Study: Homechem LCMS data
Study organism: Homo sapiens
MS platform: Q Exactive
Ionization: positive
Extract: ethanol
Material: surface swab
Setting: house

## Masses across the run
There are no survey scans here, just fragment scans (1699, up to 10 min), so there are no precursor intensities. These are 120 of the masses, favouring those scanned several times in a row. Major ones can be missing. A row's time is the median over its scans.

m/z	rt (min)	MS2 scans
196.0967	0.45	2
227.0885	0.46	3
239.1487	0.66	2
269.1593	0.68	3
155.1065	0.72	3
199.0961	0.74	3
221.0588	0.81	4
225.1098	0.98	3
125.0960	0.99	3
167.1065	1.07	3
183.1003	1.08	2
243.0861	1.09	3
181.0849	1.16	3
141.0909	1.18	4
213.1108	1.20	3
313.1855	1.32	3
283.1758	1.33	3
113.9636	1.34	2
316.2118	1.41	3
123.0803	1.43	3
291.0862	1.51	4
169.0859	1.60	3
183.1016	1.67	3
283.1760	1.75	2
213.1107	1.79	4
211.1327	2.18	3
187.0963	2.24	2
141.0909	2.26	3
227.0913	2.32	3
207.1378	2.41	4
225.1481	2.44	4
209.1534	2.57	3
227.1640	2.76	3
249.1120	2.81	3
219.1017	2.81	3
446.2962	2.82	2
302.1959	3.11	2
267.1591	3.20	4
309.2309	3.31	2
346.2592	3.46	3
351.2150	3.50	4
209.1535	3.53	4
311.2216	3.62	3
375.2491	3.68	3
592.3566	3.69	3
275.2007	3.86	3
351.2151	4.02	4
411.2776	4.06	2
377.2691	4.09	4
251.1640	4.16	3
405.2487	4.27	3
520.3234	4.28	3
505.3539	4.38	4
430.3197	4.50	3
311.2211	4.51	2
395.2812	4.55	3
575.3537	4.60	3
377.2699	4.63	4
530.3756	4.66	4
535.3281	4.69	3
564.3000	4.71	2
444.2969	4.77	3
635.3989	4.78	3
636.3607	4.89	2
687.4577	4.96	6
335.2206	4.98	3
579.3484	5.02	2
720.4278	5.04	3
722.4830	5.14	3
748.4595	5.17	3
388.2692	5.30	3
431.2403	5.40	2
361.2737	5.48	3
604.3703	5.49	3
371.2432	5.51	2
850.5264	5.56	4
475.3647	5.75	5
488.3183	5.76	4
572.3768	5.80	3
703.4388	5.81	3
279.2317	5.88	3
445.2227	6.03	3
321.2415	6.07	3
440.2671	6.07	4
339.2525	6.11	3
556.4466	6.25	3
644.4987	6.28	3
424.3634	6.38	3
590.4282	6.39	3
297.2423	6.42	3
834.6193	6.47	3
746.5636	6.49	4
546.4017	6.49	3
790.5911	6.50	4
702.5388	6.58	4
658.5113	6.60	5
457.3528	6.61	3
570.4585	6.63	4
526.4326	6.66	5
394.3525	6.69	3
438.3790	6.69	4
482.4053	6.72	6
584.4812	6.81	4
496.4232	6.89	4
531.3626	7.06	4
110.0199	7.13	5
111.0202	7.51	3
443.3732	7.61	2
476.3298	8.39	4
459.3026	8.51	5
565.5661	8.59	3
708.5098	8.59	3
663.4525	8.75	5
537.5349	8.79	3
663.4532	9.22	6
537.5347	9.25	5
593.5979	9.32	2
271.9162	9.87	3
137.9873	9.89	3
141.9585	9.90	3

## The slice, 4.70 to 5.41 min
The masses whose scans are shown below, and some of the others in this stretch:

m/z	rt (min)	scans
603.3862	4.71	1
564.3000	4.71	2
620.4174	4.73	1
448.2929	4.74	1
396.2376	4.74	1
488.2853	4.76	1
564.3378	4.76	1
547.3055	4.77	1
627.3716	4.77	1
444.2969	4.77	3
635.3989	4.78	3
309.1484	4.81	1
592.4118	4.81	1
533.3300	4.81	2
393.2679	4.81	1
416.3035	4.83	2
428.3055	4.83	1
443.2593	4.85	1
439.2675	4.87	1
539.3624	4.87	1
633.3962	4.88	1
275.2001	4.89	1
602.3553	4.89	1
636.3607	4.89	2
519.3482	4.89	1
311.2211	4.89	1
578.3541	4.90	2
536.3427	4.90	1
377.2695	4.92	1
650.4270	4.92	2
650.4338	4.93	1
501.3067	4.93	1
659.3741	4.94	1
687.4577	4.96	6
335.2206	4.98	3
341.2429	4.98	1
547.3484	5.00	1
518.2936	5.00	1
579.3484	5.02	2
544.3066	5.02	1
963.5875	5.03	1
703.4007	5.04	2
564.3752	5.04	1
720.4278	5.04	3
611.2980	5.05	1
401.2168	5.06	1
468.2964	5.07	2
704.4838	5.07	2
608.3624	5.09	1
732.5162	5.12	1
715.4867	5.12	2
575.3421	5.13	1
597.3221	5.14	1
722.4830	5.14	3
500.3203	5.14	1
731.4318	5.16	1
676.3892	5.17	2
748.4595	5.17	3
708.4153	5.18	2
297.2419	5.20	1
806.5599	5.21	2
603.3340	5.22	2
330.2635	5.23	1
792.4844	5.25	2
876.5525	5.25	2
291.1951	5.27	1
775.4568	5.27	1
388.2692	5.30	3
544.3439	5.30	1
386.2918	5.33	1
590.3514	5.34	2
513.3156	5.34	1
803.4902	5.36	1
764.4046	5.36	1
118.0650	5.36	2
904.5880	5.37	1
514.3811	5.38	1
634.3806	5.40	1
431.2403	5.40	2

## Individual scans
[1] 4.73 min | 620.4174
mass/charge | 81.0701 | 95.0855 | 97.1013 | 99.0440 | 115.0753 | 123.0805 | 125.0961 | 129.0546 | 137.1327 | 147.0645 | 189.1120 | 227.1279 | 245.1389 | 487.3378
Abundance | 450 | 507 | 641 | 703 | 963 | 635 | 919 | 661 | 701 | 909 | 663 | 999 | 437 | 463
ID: Fragments with one fitting formula: 137.1327 C10H17+, 129.0546 C6H9O3+, 125.0961 C8H13O+, 123.0805 C8H11O+, 115.0753 C6H11O2+, 99.0440 C5H7O2+, 97.1013 C7H13+, 95.0855 C7H11+, 81.0701 C6H9+. Tentative formulas, best first: C35H58NO8+, score 0.19. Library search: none.

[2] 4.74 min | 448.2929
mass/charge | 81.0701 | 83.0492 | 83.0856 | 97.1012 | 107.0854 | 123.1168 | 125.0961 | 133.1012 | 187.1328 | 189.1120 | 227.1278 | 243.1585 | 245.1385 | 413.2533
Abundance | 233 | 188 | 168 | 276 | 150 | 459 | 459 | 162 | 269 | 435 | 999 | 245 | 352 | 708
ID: Best ion formula, uncertain: C22H42NO8+.
Fragment ions:
81.0701 C6H9+
83.0492 C5H7O+
83.0856 C6H11+
97.1012 C7H13+
107.0854 C8H11+
123.1168 C9H15+
125.0961 C8H13O+
133.1012 C10H13+
187.1328 C10H19O3+
189.1120 C9H17O4+
227.1278 C12H19O4+
243.1585 C13H23O4+
245.1385 C12H21O5+
413.2533 C22H37O7+

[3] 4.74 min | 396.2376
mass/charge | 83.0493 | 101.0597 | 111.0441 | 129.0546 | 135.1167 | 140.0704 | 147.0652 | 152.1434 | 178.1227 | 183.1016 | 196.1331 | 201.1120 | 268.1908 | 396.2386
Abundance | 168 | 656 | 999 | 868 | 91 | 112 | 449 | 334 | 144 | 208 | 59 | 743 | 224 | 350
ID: Precursor ion composition C21H34NO6+; no structure assigned.
Fragment ions:
83.0493 C5H7O+
101.0597 C5H9O2+
111.0441 C6H7O2+
129.0546 C6H9O3+
135.1167 C10H15+
140.0704 C7H10NO2+
147.0652 C6H11O4+
152.1434 C10H18N+
178.1227 C11H16NO+
183.1016 C10H15O3+
196.1331 C11H18NO2+
201.1120 C10H17O4+
268.1908 C15H26NO3+
396.2386 C21H34NO6+ (precursor)

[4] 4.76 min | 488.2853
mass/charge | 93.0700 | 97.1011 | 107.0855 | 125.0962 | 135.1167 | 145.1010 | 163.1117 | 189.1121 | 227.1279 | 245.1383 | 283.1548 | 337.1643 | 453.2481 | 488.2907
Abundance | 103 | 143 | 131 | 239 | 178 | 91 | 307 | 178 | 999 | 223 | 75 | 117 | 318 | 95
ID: Losses from the precursor: H2O + NH3 to 453.2481. Tentative formulas, best first: C24H42NO9+, score 0.80. The first would be C24H38O9 as [M+NH4]+. Assuming C24H42NO9+: assigned ions: 453.2481 C24H37O8+, 283.1548 C15H23O5+, 245.1383 C12H21O5+, 227.1279 C12H19O4+, 189.1121 C9H17O4+, 163.1117 C11H15O+, 145.1010 C11H13+, 135.1167 C10H15+, 125.0962 C8H13O+, 107.0855 C8H11+, 97.1011 C7H13+, 93.0700 C7H9+. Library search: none.

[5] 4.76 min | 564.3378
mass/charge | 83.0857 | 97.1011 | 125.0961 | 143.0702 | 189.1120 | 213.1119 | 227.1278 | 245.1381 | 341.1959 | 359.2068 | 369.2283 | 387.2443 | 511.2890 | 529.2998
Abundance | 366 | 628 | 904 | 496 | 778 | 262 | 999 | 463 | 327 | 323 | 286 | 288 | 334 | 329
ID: Best ion formula, uncertain: C27H50NO11+.
Fragment ions:
83.0857 C6H11+
97.1011 C7H13+
125.0961 C8H13O+
143.0702 C7H11O3+
189.1120 C9H17O4+
213.1119 C11H17O4+
227.1278 C12H19O4+
245.1381 C12H21O5+
341.1959 C18H29O6+
359.2068 C18H31O7+
369.2283 C20H33O6+
511.2890 C27H43O9+
529.2998 C27H45O10+

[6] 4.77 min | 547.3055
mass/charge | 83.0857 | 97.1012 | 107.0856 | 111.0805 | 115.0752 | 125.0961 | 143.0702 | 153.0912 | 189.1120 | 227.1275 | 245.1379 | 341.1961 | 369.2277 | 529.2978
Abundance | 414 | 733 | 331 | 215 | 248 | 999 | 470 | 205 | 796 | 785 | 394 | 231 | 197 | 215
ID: Tentative formulas, best first: C34H43O6+, score 0.88. Assuming C34H43O6+: assigned ions: 369.2277 C20H33O6+, 341.1961 C18H29O6+, 245.1379 C12H21O5+, 227.1275 C12H19O4+, 189.1120 C9H17O4+, 153.0912 C9H13O2+, 143.0702 C7H11O3+, 125.0961 C8H13O+, 115.0752 C6H11O2+, 111.0805 C7H11O+, 107.0856 C8H11+, 97.1012 C7H13+, 83.0857 C6H11+. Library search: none.

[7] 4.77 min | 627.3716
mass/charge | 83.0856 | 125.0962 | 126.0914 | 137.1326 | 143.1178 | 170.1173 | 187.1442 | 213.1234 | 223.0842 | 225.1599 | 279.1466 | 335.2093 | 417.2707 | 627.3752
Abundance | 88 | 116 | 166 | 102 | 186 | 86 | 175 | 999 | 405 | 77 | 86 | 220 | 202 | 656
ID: Fragments with one fitting formula: 143.1178 C7H15N2O+, 137.1326 C10H17+, 126.0914 C7H12NO+, 125.0962 C8H13O+, 83.0856 C6H11+. No formula scored well. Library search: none.

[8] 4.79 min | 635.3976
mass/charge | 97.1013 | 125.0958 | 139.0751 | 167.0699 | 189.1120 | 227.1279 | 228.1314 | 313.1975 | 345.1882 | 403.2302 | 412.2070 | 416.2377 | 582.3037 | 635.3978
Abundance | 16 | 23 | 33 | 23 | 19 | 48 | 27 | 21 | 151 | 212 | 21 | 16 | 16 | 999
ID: Fragments with one fitting formula: 97.1013 C7H13+. No formula scored well. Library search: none.

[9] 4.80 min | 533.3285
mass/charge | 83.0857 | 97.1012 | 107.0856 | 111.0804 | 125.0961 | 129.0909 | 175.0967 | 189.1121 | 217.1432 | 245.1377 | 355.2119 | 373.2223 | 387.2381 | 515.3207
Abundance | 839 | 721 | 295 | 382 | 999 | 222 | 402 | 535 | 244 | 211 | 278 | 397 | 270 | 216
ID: Best ion formula, uncertain: C27H49O10+.
Fragment ions:
83.0857 C6H11+
97.1012 C7H13+
107.0856 C8H11+
111.0804 C7H11O+
125.0961 C8H13O+
129.0909 C7H13O2+
175.0967 C8H15O4+
189.1121 C9H17O4+
217.1432 C11H21O4+
245.1377 C12H21O5+
355.2119 C19H31O6+
373.2223 C19H33O7+
387.2381 C20H35O7+
515.3207 C27H47O9+

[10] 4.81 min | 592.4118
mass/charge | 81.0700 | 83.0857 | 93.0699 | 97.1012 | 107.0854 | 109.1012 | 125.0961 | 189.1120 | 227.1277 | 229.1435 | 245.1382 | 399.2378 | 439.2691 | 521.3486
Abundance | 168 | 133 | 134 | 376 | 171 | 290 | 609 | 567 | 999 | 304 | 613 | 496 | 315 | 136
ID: Fragments with one fitting formula: 125.0961 C8H13O+, 109.1012 C8H13+, 107.0854 C8H11+, 97.1012 C7H13+, 93.0699 C7H9+, 83.0857 C6H11+, 81.0700 C6H9+. No formula scored well. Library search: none.

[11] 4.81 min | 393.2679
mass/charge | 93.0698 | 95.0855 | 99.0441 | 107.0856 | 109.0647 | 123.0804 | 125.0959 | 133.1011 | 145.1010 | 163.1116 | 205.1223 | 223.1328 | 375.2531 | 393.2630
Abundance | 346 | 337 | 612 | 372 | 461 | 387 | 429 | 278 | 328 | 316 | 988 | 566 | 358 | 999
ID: Fragments with one fitting formula: 163.1116 C11H15O+, 145.1010 C11H13+, 133.1011 C10H13+, 123.0804 C8H11O+, 109.0647 C7H9O+, 107.0856 C8H11+, 99.0441 C5H7O2+, 95.0855 C7H11+, 93.0698 C7H9+. No formula scored well. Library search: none.

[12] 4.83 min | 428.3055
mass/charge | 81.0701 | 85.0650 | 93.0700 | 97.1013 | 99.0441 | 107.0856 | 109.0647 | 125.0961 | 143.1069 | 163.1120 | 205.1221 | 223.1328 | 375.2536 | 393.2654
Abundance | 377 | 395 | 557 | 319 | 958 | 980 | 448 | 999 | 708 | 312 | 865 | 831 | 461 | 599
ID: Fragments with one fitting formula: 163.1120 C11H15O+, 143.1069 C8H15O2+, 125.0961 C8H13O+, 109.0647 C7H9O+, 107.0856 C8H11+, 99.0441 C5H7O2+, 97.1013 C7H13+, 93.0700 C7H9+, 85.0650 C5H9O+, 81.0701 C6H9+. No formula scored well. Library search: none.

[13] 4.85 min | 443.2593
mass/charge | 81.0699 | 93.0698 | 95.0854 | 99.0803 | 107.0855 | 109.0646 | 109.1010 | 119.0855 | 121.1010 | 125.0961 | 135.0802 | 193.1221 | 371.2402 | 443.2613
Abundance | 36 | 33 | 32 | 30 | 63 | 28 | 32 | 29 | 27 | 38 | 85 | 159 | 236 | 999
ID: Fragments with one fitting formula: 135.0802 C9H11O+, 125.0961 C8H13O+, 121.1010 C9H13+, 119.0855 C9H11+, 109.1010 C8H13+, 109.0646 C7H9O+, 107.0855 C8H11+, 99.0803 C6H11O+, 95.0854 C7H11+, 93.0698 C7H9+, 81.0699 C6H9+. No formula scored well. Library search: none.

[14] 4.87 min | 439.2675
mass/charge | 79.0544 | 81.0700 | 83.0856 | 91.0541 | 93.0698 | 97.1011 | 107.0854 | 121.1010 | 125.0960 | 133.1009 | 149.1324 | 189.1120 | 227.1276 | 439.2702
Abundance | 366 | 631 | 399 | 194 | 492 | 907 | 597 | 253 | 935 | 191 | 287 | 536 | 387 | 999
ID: Best ion formula, uncertain: C24H39O7+. (p = 0.74).
Fragment ions:
79.0544 C6H7+
81.0700 C6H9+
83.0856 C6H11+
91.0541 C7H7+
93.0698 C7H9+
97.1011 C7H13+
107.0854 C8H11+
121.1010 C9H13+
125.0960 C8H13O+
133.1009 C10H13+
149.1324 C11H17+
189.1120 C9H17O4+
227.1276 C12H19O4+
439.2702 C24H39O7+ (precursor)

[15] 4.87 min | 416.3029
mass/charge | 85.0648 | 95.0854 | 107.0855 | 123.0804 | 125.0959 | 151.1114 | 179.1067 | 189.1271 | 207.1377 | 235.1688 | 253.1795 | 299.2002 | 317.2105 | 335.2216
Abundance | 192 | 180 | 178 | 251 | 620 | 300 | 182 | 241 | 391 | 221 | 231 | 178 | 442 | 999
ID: Fragments with one fitting formula: 125.0959 C8H13O+, 123.0804 C8H11O+, 107.0855 C8H11+, 95.0854 C7H11+, 85.0648 C5H9O+. No formula scored well. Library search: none.

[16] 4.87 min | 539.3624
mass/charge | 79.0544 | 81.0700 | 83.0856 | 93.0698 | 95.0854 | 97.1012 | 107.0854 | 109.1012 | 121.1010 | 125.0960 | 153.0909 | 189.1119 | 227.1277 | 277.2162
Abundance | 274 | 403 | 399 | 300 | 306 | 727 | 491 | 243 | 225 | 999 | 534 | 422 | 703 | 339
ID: Tentative formulas, best first: C27H57O6P2+, score 0.79. The first would be C27H56O6P2 as [M+H]+. Assuming C27H57O6P2+: assigned product ions: 277.2162 C18H29O2+, 153.0909 C9H13O2+, 125.0960 C8H13O+, 121.1010 C9H13+, 109.1012 C8H13+, 107.0854 C8H11+, 97.1012 C7H13+, 95.0854 C7H11+, 93.0698 C7H9+, 83.0856 C6H11+, 81.0700 C6H9+, 79.0544 C6H7+. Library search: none.

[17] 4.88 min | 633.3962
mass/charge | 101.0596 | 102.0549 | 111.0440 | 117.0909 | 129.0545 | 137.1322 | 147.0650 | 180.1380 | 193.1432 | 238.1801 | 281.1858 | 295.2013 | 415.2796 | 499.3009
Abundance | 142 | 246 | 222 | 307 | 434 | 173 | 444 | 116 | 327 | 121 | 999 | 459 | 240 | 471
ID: Fragments with one fitting formula: 137.1322 C10H17+, 129.0545 C6H9O3+, 117.0909 C6H13O2+, 111.0440 C6H7O2+, 102.0549 C4H8NO2+, 101.0596 C5H9O2+. Tentative formulas, best first: C31H57N2O11+, score 0.14. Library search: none.

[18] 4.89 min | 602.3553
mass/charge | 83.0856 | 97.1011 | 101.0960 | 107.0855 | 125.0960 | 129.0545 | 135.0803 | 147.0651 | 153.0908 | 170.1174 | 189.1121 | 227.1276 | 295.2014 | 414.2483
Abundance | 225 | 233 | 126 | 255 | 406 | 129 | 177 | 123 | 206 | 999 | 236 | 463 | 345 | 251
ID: Best ion formula, uncertain: C30H52NO11+. (p = 0.67).
Fragment ions:
83.0856 C6H11+
97.1011 C7H13+
101.0960 C6H13O+
107.0855 C8H11+
125.0960 C8H13O+
129.0545 C6H9O3+
135.0803 C9H11O+
147.0651 C6H11O4+
153.0908 C9H13O2+
170.1174 C9H16NO2+
189.1121 C9H17O4+
227.1276 C12H19O4+
414.2483 C21H36NO7+

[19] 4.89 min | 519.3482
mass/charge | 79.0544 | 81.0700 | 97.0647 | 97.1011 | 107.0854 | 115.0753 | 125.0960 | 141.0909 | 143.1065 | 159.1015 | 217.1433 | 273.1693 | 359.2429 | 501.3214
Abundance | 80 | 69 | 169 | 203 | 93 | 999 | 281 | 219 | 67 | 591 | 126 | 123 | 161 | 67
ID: Fragments with one fitting formula: 159.1015 C8H15O3+, 143.1065 C8H15O2+, 141.0909 C8H13O2+, 125.0960 C8H13O+, 115.0753 C6H11O2+, 107.0854 C8H11+, 97.1011 C7H13+, 97.0647 C6H9O+, 81.0700 C6H9+, 79.0544 C6H7+. No formula scored well. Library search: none.

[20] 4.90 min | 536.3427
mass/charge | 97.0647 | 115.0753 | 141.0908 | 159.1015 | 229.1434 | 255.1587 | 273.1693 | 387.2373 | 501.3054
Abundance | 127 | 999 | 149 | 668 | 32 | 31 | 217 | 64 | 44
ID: C26H50NO10+; most likely C26H46O10 as [M+NH4]+. No structure assigned. (p = 0.98).
Fragment ions:
97.0647 C6H9O+
115.0753 C6H11O2+
141.0908 C8H13O2+
159.1015 C8H15O3+
273.1693 C14H25O5+
387.2373 C20H35O7+
501.3054 C26H45O9+
Possible structures for C26H46O10 [M+NH4]+ (probability):
44% O=C(CCCCCO)OCCCCCC(=O)OCCOC(=O)CCCCCOC(=O)CCCCCO
4% O=C(CCCCCO)OCCCCCC(=O)OCCCCCC(=O)OCCOC(=O)CCCCCO (in silico)
52% none of these

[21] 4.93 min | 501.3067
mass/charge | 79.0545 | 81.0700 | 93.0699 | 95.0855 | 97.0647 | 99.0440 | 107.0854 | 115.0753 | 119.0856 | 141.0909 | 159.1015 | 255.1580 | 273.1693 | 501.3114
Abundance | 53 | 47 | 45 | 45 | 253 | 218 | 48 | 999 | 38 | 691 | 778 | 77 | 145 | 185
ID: Elutes with scan 20, and together they fit one molecule, C26H46O10, as [M+NH4]+ there and [M+H-H2O]+ here. Without that clue: Fragments with one fitting formula: 159.1015 C8H15O3+, 141.0909 C8H13O2+, 115.0753 C6H11O2+, 99.0440 C5H7O2+, 97.0647 C6H9O+, 79.0545 C6H7+. Tentative formulas, best first: C26H45O9+, score 0.47. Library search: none.

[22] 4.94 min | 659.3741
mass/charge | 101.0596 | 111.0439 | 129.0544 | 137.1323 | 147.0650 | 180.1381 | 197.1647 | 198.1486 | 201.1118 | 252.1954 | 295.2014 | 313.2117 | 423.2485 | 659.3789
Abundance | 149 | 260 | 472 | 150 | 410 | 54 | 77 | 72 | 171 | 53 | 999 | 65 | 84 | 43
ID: Fragments with one fitting formula: 137.1323 C10H17+, 129.0544 C6H9O3+, 111.0439 C6H7O2+, 101.0596 C5H9O2+. Tentative formulas, best first: C32H55N2O12+, score 0.28. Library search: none.

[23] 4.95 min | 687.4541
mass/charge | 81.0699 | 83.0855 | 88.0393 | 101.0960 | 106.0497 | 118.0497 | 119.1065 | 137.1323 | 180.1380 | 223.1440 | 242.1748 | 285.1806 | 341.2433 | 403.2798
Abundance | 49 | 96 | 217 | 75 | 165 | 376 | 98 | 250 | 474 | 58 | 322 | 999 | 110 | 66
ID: C34H63N4O10+; most likely C34H62N4O10 as [M+H]+. No structure assigned. (p = 0.82).
Fragment ions:
81.0699 C6H9+
83.0855 C6H11+
88.0393 C3H6NO2+
101.0960 C6H13O+
106.0497 C3H8NO3+
118.0497 C4H8NO3+
119.1065 C6H15O2+
137.1323 C10H17+
180.1380 C11H18NO+
223.1440 C12H19N2O2+
242.1748 C13H24NO3+
285.1806 C14H25N2O4+
341.2433 C18H33N2O4+
403.2798 C20H39N2O6+
Possible structures for C34H62N4O10 [M+H]+ (probability):
15% CC1(C)CC(NC(=O)OCCCCCCOC(=O)NC2CC(C)(C)CC(C)(CNC(=O)OCCO)C2)CC(C)(CNC(=O)OCCO)C1 (in silico)
3% CC1(C)CC(NC(=O)OCCO)CC(C)(CNC(=O)OCCCCCCOC(=O)NCC2(C)CC(NC(=O)OCCO)CC(C)(C)C2)C1 (in silico)
82% none of these

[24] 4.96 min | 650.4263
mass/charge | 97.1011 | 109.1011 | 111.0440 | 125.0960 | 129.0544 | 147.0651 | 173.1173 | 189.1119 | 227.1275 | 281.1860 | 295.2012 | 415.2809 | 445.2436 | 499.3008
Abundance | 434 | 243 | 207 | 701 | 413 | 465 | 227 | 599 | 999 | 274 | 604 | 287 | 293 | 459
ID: Fragments with one fitting formula: 173.1173 C9H17O3+, 129.0544 C6H9O3+, 125.0960 C8H13O+, 111.0440 C6H7O2+, 109.1011 C8H13+, 97.1011 C7H13+. No formula scored well. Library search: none.

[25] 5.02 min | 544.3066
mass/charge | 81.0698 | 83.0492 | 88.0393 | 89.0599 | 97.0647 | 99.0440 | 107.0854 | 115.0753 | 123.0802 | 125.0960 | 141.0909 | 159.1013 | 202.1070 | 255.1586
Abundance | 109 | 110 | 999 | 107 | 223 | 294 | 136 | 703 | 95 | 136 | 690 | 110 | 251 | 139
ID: Fragments with one fitting formula: 141.0909 C8H13O2+, 125.0960 C8H13O+, 115.0753 C6H11O2+, 107.0854 C8H11+, 99.0440 C5H7O2+, 97.0647 C6H9O+, 89.0599 C4H9O2+, 88.0393 C3H6NO2+, 83.0492 C5H7O+, 81.0698 C6H9+. Tentative formulas, best first: C34H42NO5+, score 0.32. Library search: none.

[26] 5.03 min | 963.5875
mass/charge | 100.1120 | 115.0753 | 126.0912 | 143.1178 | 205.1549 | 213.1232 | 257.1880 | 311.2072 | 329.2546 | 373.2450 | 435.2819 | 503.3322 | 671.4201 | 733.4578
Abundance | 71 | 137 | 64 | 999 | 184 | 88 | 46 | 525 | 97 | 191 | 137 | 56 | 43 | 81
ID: Fragments with one fitting formula: 143.1178 C7H15N2O+, 126.0912 C7H12NO+, 115.0753 C6H11O2+, 100.1120 C6H14N+. No formula scored well. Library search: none.

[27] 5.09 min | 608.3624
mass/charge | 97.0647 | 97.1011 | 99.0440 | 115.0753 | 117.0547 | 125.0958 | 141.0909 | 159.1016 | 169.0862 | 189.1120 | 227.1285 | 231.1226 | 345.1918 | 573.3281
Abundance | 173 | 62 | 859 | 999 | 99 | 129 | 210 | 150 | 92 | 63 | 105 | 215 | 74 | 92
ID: C29H54NO12+; most likely C29H50O12 as [M+NH4]+. No structure assigned. (p = 0.90).
Fragment ions:
97.0647 C6H9O+
97.1011 C7H13+
99.0440 C5H7O2+
115.0753 C6H11O2+
117.0547 C5H9O3+
125.0958 C8H13O+
141.0909 C8H13O2+
159.1016 C8H15O3+
169.0862 C9H13O3+
189.1120 C9H17O4+
227.1285 C12H19O4+
231.1226 C11H19O5+
345.1918 C17H29O7+
573.3281 C29H49O11+

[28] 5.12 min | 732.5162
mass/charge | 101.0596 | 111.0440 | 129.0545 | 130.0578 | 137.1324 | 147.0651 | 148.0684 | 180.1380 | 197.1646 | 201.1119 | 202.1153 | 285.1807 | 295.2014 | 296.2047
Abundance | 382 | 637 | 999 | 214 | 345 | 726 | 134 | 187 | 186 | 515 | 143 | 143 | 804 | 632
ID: Fragments with one fitting formula: 137.1324 C10H17+, 129.0545 C6H9O3+, 111.0440 C6H7O2+, 101.0596 C5H9O2+. No formula scored well. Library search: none.

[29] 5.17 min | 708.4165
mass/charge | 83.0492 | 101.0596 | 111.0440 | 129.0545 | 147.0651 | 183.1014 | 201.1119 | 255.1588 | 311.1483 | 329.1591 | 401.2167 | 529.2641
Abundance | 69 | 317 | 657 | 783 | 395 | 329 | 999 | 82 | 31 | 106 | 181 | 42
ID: C34H62NO14+; most likely C34H58O14 as [M+NH4]+. No structure assigned. (p = 0.91).
Fragment ions:
83.0492 C5H7O+
101.0596 C5H9O2+
111.0440 C6H7O2+
129.0545 C6H9O3+
147.0651 C6H11O4+
183.1014 C10H15O3+
201.1119 C10H17O4+
255.1588 C14H23O4+
329.1591 C16H25O7+
401.2167 C20H33O8+
Possible structures for C34H58O14 [M+NH4]+ (probability):
14% O=C(CCCCC(=O)OCCCCOC(=O)CCCCC(=O)OCCCCOC(=O)CCCCC(=O)OCCCCO)OCCCCO (in silico)
86% none of these

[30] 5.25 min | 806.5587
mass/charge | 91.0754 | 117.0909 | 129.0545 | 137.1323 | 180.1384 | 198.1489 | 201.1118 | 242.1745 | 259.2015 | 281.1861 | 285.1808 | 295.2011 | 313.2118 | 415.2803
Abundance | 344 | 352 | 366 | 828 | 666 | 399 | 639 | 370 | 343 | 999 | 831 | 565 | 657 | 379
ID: Fragments with one fitting formula: 137.1323 C10H17+, 129.0545 C6H9O3+, 117.0909 C6H13O2+, 91.0754 C4H11O2+. No formula scored well. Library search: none.

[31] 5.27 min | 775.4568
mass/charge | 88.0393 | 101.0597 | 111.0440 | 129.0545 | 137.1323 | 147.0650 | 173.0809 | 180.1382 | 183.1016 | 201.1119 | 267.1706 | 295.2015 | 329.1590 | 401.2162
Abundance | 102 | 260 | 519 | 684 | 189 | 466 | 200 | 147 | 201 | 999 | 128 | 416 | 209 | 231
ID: Fragments with one fitting formula: 137.1323 C10H17+, 129.0545 C6H9O3+, 111.0440 C6H7O2+, 101.0597 C5H9O2+, 88.0393 C3H6NO2+. No formula scored well. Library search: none.

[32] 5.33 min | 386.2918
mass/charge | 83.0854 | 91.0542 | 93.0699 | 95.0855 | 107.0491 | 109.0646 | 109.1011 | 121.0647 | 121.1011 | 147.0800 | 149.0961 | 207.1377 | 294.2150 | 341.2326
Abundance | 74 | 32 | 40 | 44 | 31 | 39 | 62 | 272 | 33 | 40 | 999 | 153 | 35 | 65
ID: Fragments with one fitting formula: 149.0961 C10H13O+, 121.0647 C8H9O+, 109.1011 C8H13+, 83.0854 C6H11+. No formula scored well. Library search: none.

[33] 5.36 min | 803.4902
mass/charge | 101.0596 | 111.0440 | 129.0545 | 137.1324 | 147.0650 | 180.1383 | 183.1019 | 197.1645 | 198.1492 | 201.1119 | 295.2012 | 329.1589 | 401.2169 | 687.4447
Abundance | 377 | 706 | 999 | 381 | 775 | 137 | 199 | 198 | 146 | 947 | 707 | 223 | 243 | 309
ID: Fragments with one fitting formula: 137.1324 C10H17+, 129.0545 C6H9O3+, 111.0440 C6H7O2+, 101.0596 C5H9O2+. No formula scored well. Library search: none.

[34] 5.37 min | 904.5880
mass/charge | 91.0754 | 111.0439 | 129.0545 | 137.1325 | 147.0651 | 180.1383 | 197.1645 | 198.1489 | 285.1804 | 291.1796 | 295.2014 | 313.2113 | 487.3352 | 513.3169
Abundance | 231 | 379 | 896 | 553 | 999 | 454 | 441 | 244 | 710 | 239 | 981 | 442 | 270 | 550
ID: Fragments with one fitting formula: 137.1325 C10H17+, 129.0545 C6H9O3+, 111.0439 C6H7O2+, 91.0754 C4H11O2+. No formula scored well. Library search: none.

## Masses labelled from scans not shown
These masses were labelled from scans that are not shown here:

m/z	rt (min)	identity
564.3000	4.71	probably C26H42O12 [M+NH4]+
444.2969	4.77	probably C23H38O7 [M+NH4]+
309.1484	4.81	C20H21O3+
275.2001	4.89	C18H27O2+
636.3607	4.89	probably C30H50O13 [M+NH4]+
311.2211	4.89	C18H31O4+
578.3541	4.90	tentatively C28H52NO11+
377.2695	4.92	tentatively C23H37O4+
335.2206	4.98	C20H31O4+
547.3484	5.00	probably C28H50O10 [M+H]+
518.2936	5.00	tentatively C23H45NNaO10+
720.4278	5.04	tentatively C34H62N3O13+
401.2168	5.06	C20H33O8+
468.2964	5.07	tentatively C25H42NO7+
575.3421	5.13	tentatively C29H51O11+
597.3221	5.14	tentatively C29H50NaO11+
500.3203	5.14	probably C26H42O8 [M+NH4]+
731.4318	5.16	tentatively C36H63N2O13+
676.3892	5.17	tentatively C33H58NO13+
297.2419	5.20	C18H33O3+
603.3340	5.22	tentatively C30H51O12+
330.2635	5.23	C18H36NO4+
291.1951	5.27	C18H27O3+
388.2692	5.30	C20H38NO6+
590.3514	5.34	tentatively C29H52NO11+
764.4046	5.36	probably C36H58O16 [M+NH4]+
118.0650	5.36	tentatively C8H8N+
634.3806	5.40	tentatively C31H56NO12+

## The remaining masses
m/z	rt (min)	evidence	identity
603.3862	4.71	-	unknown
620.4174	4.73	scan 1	unknown
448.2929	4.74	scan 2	tentatively C22H42NO8+
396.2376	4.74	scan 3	C21H34NO6+
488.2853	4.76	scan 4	unknown
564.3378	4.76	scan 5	tentatively C27H50NO11+
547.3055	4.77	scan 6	unknown
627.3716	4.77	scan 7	unknown
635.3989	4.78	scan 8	unknown
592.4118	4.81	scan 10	unknown
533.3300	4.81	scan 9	tentatively C27H49O10+
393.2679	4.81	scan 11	unknown
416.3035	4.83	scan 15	unknown
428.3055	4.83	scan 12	unknown
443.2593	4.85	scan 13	unknown
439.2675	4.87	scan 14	tentatively C24H39O7+
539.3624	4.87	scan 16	unknown
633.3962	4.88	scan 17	unknown
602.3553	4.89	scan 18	tentatively C30H52NO11+
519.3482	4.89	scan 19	unknown
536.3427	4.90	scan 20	probably C26H46O10 [M+NH4]+
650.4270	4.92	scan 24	unknown
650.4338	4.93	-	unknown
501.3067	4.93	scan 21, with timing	probably [M+H-H2O]+ of the molecule that gives 536.3427 (C26H46O10)
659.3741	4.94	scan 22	unknown
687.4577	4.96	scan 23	probably C34H62N4O10 [M+H]+
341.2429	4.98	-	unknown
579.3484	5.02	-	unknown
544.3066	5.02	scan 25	unknown
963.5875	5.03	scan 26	unknown
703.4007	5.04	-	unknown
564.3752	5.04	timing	probably [M+NH4]+ of the molecule that gives 547.3484 (C28H50O10)
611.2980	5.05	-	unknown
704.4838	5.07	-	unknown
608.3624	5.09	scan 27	probably C29H50O12 [M+NH4]+
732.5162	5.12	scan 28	unknown
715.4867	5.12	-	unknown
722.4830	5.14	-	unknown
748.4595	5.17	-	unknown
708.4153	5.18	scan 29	probably C34H58O14 [M+NH4]+
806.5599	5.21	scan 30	unknown
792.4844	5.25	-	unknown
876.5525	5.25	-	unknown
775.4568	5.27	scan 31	unknown
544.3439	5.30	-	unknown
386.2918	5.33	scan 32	unknown
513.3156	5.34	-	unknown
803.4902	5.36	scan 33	unknown
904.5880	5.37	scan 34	unknown
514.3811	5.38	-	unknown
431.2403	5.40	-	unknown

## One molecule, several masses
- At 4.90 min, 2 masses probably come from one molecule, C26H46O10: 536.3427 [M+NH4]+ and 501.3067 [M+H-H2O]+.
- At 5.00 min, 2 masses probably come from one molecule, C28H50O10: 547.3484 [M+H]+ and 564.3752 [M+NH4]+.